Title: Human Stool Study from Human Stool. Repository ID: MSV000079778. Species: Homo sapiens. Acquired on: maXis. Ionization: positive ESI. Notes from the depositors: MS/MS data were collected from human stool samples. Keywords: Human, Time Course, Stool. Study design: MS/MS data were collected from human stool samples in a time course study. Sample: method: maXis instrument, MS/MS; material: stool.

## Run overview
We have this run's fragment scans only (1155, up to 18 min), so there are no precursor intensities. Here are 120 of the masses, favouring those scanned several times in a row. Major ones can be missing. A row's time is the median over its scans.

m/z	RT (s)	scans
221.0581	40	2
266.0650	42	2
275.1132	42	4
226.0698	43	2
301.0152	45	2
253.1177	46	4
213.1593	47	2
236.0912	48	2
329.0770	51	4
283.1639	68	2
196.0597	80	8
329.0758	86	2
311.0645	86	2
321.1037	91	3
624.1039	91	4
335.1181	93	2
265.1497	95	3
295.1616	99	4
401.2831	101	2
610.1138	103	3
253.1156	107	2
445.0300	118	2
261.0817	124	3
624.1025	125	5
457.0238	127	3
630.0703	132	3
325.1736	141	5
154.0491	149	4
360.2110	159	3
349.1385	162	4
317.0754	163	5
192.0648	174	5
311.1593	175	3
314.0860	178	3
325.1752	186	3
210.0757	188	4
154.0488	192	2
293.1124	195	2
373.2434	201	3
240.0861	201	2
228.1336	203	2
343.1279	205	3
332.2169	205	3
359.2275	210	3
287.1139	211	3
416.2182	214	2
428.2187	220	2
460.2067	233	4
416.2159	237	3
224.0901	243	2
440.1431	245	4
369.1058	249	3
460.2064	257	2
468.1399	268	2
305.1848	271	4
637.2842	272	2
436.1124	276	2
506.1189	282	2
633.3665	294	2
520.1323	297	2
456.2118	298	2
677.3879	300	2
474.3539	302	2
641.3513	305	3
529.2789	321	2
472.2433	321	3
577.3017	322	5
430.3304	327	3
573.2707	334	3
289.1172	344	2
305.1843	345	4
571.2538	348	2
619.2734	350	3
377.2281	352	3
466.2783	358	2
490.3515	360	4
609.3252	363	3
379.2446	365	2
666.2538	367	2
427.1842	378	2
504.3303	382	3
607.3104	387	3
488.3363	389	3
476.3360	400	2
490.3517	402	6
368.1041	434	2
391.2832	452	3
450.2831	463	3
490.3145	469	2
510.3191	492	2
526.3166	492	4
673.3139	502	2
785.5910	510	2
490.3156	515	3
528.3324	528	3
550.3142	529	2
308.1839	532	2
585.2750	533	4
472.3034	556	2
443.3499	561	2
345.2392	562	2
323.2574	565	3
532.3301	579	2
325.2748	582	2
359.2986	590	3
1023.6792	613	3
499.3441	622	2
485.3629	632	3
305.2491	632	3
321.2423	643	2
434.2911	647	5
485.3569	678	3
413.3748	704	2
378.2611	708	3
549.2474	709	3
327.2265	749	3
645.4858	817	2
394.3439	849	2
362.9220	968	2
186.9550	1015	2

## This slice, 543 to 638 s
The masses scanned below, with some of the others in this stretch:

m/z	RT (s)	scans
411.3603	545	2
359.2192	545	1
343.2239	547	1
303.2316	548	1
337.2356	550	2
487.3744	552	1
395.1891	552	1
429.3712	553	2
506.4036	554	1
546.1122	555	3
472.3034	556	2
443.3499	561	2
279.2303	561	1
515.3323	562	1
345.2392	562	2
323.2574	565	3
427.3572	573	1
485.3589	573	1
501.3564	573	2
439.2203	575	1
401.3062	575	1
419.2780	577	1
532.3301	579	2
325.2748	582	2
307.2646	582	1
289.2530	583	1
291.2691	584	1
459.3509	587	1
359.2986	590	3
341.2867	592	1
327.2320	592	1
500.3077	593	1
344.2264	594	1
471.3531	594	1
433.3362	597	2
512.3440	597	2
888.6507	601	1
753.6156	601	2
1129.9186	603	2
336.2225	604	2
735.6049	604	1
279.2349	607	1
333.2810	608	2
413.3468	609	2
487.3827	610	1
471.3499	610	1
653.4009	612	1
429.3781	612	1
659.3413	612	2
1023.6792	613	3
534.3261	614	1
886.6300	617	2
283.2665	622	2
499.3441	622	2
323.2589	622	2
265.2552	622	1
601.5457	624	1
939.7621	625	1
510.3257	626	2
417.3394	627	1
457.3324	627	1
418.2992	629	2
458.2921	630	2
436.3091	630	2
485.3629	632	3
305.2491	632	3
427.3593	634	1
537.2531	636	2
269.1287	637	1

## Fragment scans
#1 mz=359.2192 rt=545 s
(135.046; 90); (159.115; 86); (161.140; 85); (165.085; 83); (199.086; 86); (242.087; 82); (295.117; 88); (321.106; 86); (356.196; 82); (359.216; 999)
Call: Ion formula probably C20H32NaO4+. A better scan would help confirm this.

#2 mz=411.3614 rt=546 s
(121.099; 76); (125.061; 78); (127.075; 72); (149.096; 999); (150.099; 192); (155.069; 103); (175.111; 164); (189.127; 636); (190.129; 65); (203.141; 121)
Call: Ion formula probably C29H47O+.
Peaks: 203.141 = C14H19O+ | 189.127 = C13H17O+ | 175.111 = C12H15O+ | 149.096 = C10H13O+ | 121.099 = C9H13+

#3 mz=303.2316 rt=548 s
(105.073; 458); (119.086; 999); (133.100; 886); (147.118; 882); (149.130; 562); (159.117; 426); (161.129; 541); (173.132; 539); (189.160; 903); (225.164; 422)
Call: The ion is C20H31O2+.

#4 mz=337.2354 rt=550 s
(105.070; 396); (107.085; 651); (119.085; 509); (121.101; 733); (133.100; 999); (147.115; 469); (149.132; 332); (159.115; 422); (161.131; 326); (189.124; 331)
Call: The ion is C20H33O4+.
Peaks: 161.131 = C12H17+ | 159.115 = C12H15+ | 149.132 = C11H17+ | 147.115 = C11H15+ | 133.100 = C10H13+ | 121.101 = C9H13+ | 119.085 = C9H11+ | 107.085 = C8H11+ | 105.070 = C8H9+

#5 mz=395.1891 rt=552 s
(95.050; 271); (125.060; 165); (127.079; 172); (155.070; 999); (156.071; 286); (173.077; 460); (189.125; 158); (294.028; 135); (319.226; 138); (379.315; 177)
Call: By mass alone: 95.050 C6H7O+.

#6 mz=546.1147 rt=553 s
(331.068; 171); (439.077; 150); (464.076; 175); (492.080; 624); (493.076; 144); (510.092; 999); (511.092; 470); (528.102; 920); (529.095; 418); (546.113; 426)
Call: Neutral losses: H2O to 528.102, 2 H2O to 510.092, 3 H2O to 492.080. Tentative formulas, best first: C21H22F2N3O12+ 0.82; C24H21FN3O11+ 0.17. The first would be C21H21F2N3O12 as [M+H]+. If C21H22F2N3O12+: peaks explained: 528.102 C21H20F2N3O11+, 510.092 C21H18F2N3O10+, 492.080 C21H16F2N3O9+.

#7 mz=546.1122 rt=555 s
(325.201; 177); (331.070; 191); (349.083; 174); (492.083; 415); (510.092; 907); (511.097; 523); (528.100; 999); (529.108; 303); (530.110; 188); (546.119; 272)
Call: Ion formula probably C27H20N3O10+.
Peaks: 528.100 = C27H18N3O9+ | 510.092 = C27H16N3O8+ | 492.083 = C27H14N3O7+ | 331.070 = C19H11N2O4+
Chance of each structure for C27H19N3O10 [M+H]+: O=C(O)c1cc(N=C2C=C(Nc3ccc(O)c(C(=O)O)c3)C(=Nc3ccc(O)c(C(=O)O)c3)C=C2O)ccc1O: 0.10 | other: 0.90

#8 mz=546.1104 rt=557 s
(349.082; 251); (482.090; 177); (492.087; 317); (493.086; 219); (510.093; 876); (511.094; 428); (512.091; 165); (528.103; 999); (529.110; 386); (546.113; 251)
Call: Ion formula probably C27H20N3O10+.
Peaks: 546.113 = precursor | 528.103 = C27H18N3O9+ | 510.093 = C27H16N3O8+ | 493.086 = C24H17N2O10+ | 492.087 = C25H18NO10+
Chance of each structure for C27H19N3O10 [M+H]+: O=C(O)c1cc(N=C2C=C(Nc3ccc(O)c(C(=O)O)c3)C(=Nc3ccc(O)c(C(=O)O)c3)C=C2O)ccc1O: 0.10 | other: 0.90

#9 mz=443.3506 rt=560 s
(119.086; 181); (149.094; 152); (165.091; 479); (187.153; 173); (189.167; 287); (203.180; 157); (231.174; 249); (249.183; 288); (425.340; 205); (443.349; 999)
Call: Ion formula probably C29H47O3+.
Peaks: 443.349 = precursor | 425.340 = C29H45O2+ | 249.183 = C16H25O2+ | 231.174 = C16H23O+ | 203.180 = C15H23+ | 165.091 = C10H13O2+ | 149.094 = C10H13O+

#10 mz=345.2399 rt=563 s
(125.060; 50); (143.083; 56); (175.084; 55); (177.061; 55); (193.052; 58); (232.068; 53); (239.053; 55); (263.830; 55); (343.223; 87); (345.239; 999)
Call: Ion formula probably C22H33O3+. A better scan would help confirm this.

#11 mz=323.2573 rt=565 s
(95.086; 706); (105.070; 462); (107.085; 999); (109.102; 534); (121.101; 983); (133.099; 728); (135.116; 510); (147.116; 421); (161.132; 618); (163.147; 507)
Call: Level 3: related to the [M+H]+ ion of 11-Keto-pregnanediol, CC(O)C1CCC2C3CCC4CC(O)CCC4(C)C3C(=O)CC12C, with -C (-12.0000 Da). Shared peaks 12, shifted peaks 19. So [M+H]+ of C20H34O3. Treat the relationship as a lead only.
Peaks: 163.147 = C12H19+ | 161.132 = C12H17+ | 147.116 = C11H15+ | 135.116 = C10H15+ | 133.099 = C10H13+ | 121.101 = C9H13+ | 107.085 = C8H11+ | 105.070 = C8H9+ | 95.086 = C7H11+

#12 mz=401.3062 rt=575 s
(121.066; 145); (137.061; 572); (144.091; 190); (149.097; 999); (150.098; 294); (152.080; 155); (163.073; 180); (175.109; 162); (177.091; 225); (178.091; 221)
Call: Unknown.

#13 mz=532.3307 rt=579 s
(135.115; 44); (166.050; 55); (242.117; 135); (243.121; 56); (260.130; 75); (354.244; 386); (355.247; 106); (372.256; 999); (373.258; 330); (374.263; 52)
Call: Tentative formulas, best first: C27H50NO7S+ 0.14.

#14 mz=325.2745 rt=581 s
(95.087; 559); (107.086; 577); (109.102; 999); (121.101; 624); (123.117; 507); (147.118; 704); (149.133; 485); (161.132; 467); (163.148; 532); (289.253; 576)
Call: Ion formula probably C20H37O3+. A better scan would help confirm this.
Peaks: 289.253 = C20H33O+ | 163.148 = C12H19+ | 161.132 = C12H17+ | 149.133 = C11H17+ | 123.117 = C9H15+ | 121.101 = C9H13+ | 109.102 = C8H13+ | 107.086 = C8H11+

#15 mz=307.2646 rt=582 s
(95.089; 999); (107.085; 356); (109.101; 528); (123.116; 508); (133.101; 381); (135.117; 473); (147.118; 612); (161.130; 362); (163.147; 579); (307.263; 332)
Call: Ion formula probably C20H35O2+. This ion alone may not settle the call.

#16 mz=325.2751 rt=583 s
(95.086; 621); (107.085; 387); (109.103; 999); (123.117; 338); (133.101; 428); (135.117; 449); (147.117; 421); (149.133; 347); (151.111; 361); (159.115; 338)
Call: Ion formula probably C20H37O3+. A better scan would help confirm this.
Peaks: 159.115 = C12H15+ | 151.111 = C10H15O+ | 149.133 = C11H17+ | 147.117 = C11H15+ | 135.117 = C10H15+ | 133.101 = C10H13+ | 123.117 = C9H15+ | 107.085 = C8H11+ | 95.086 = C7H11+

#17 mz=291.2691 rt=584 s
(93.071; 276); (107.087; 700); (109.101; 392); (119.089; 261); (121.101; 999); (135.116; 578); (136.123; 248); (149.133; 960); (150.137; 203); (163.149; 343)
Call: Ion formula probably C20H35O+.

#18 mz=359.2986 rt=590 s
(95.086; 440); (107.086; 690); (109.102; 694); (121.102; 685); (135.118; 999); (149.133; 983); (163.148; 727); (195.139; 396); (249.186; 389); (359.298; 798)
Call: By mass alone: 121.102 C9H13+, 109.102 C8H13+, 107.086 C8H11+, 95.086 C7H11+.

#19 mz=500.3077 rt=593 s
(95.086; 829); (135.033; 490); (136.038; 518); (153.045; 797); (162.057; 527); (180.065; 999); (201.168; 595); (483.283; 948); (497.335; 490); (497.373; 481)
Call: Tentatively Cilobradine, COc1ccc(CCN2CCCC(CN3CCc4cc(OC)c(OC)cc4CC3=O)C2)cc1OC (C28H38N2O5, [M+NH4]+).

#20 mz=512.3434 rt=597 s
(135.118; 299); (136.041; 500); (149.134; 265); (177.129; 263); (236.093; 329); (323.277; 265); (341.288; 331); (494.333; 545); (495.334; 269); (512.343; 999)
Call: Neutral losses: H2O to 494.333.

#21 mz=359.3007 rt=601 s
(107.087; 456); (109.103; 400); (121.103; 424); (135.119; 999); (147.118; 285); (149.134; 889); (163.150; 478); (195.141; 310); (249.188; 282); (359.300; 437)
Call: No annotation.

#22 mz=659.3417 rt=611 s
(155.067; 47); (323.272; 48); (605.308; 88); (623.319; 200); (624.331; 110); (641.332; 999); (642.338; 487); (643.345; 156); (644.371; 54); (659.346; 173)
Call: Ion formula probably C37H47N4O7+.
Peaks: 659.346 = precursor | 641.332 = C37H45N4O6+ | 623.319 = C37H43N4O5+ | 605.308 = C37H41N4O4+ | 323.272 = C24H35+

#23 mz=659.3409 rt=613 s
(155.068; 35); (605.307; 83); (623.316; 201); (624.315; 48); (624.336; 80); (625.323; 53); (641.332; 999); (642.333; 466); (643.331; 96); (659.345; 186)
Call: Ion formula probably C37H47N4O7+.
Peaks: 659.345 = precursor | 641.332 = C37H45N4O6+ | 623.316 = C37H43N4O5+ | 605.307 = C37H41N4O4+

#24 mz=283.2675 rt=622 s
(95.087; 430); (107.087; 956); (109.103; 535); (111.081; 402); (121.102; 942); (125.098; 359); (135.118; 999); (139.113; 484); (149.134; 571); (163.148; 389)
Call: Not annotated.

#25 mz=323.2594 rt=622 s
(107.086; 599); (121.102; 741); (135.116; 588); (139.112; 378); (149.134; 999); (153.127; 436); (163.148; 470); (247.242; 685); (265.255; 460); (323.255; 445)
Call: Ion formula probably C20H35O3+. A better scan would help confirm this.
Peaks: 323.255 = precursor | 247.242 = C18H31+ | 163.148 = C12H19+ | 153.127 = C10H17O+ | 139.112 = C9H15O+ | 135.116 = C10H15+ | 107.086 = C8H11+

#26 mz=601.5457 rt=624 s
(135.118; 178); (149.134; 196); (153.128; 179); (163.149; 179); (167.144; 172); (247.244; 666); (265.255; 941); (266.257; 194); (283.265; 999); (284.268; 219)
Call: Unassigned.

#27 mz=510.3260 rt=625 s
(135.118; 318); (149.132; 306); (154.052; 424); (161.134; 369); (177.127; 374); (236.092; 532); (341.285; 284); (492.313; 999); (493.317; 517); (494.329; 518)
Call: Neutral losses: H2O to 492.313. By mass alone: 149.132 C11H17+. Tentative formulas, best first: C28H48NO5S+ 0.27.

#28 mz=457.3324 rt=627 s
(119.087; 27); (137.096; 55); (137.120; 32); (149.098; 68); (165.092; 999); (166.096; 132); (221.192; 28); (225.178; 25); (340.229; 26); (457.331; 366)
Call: Ion formula probably C29H45O4+. A better scan would help confirm this.

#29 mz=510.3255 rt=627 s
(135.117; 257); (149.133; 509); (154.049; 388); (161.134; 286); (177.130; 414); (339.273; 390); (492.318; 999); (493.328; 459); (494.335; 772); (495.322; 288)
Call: Neutral losses: H2O to 492.318. By mass alone: 135.117 C10H15+.

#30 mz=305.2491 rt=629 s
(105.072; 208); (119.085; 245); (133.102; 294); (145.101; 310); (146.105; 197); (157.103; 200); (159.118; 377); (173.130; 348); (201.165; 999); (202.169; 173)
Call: Ion formula probably C20H33O2+. A better scan would help confirm this.

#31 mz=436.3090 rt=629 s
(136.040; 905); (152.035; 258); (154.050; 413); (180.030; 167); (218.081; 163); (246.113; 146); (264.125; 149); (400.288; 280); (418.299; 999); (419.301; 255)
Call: Neutral losses: H2O to 418.299, 2 H2O to 400.288.

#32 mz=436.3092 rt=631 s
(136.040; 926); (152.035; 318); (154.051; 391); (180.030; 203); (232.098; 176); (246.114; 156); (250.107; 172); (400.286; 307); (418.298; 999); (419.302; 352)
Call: Neutral losses: H2O to 418.298, 2 H2O to 400.286.

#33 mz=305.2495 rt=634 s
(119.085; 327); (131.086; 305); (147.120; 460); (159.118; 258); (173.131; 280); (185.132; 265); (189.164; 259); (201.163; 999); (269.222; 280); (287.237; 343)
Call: Neutral losses: H2O to 287.237. By mass alone: 119.085 C9H11+.

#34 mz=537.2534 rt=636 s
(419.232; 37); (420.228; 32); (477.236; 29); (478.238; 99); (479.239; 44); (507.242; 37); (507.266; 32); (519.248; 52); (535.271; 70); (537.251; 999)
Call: Neutral losses: CH2O to 507.242.

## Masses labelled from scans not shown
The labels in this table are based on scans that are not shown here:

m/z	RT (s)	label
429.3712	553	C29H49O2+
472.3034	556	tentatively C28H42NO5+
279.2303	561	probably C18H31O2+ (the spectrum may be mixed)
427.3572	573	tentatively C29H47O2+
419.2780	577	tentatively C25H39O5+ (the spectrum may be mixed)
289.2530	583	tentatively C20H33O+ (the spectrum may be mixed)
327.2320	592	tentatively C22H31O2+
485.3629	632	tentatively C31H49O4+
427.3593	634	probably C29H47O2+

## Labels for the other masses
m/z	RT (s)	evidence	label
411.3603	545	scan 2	tentatively C29H47O+
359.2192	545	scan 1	tentatively C20H32NaO4+
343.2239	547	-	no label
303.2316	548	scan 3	probably C20H31O2+
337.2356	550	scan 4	C20H33O4+
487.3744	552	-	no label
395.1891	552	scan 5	no label
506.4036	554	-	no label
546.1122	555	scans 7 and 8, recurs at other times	tentatively C27H20N3O10+ (perhaps background, or a peak's tail)
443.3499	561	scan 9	tentatively C29H47O3+
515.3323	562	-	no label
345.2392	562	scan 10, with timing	tentatively C22H33O3+, though it may just be [M+Na]+ of the molecule that gives 323.2574 (C20H34O3)
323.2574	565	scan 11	probably C20H34O3 [M+H]+
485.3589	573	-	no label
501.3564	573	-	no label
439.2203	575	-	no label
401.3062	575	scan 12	no label
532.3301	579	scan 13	no label
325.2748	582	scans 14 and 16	tentatively C20H37O3+
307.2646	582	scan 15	tentatively C20H35O2+
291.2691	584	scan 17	tentatively C20H35O+
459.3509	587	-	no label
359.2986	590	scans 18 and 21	no label
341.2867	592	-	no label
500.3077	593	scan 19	tentatively Cilobradine, C28H38N2O5 [M+NH4]+
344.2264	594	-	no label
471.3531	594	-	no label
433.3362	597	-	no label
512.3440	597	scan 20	no label
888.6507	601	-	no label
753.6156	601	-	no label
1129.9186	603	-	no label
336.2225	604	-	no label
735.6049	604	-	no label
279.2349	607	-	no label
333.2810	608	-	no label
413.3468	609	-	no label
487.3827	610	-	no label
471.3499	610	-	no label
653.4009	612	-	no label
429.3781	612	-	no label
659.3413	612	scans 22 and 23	tentatively C37H47N4O7+
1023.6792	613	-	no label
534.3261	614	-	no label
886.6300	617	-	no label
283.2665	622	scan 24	no label
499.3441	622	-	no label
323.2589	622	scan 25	tentatively C20H35O3+
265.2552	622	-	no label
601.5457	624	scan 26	no label
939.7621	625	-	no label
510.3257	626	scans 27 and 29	no label
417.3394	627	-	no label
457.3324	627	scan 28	tentatively C29H45O4+
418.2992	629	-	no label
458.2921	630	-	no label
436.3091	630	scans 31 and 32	no label
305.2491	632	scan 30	tentatively C20H33O2+
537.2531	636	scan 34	no label
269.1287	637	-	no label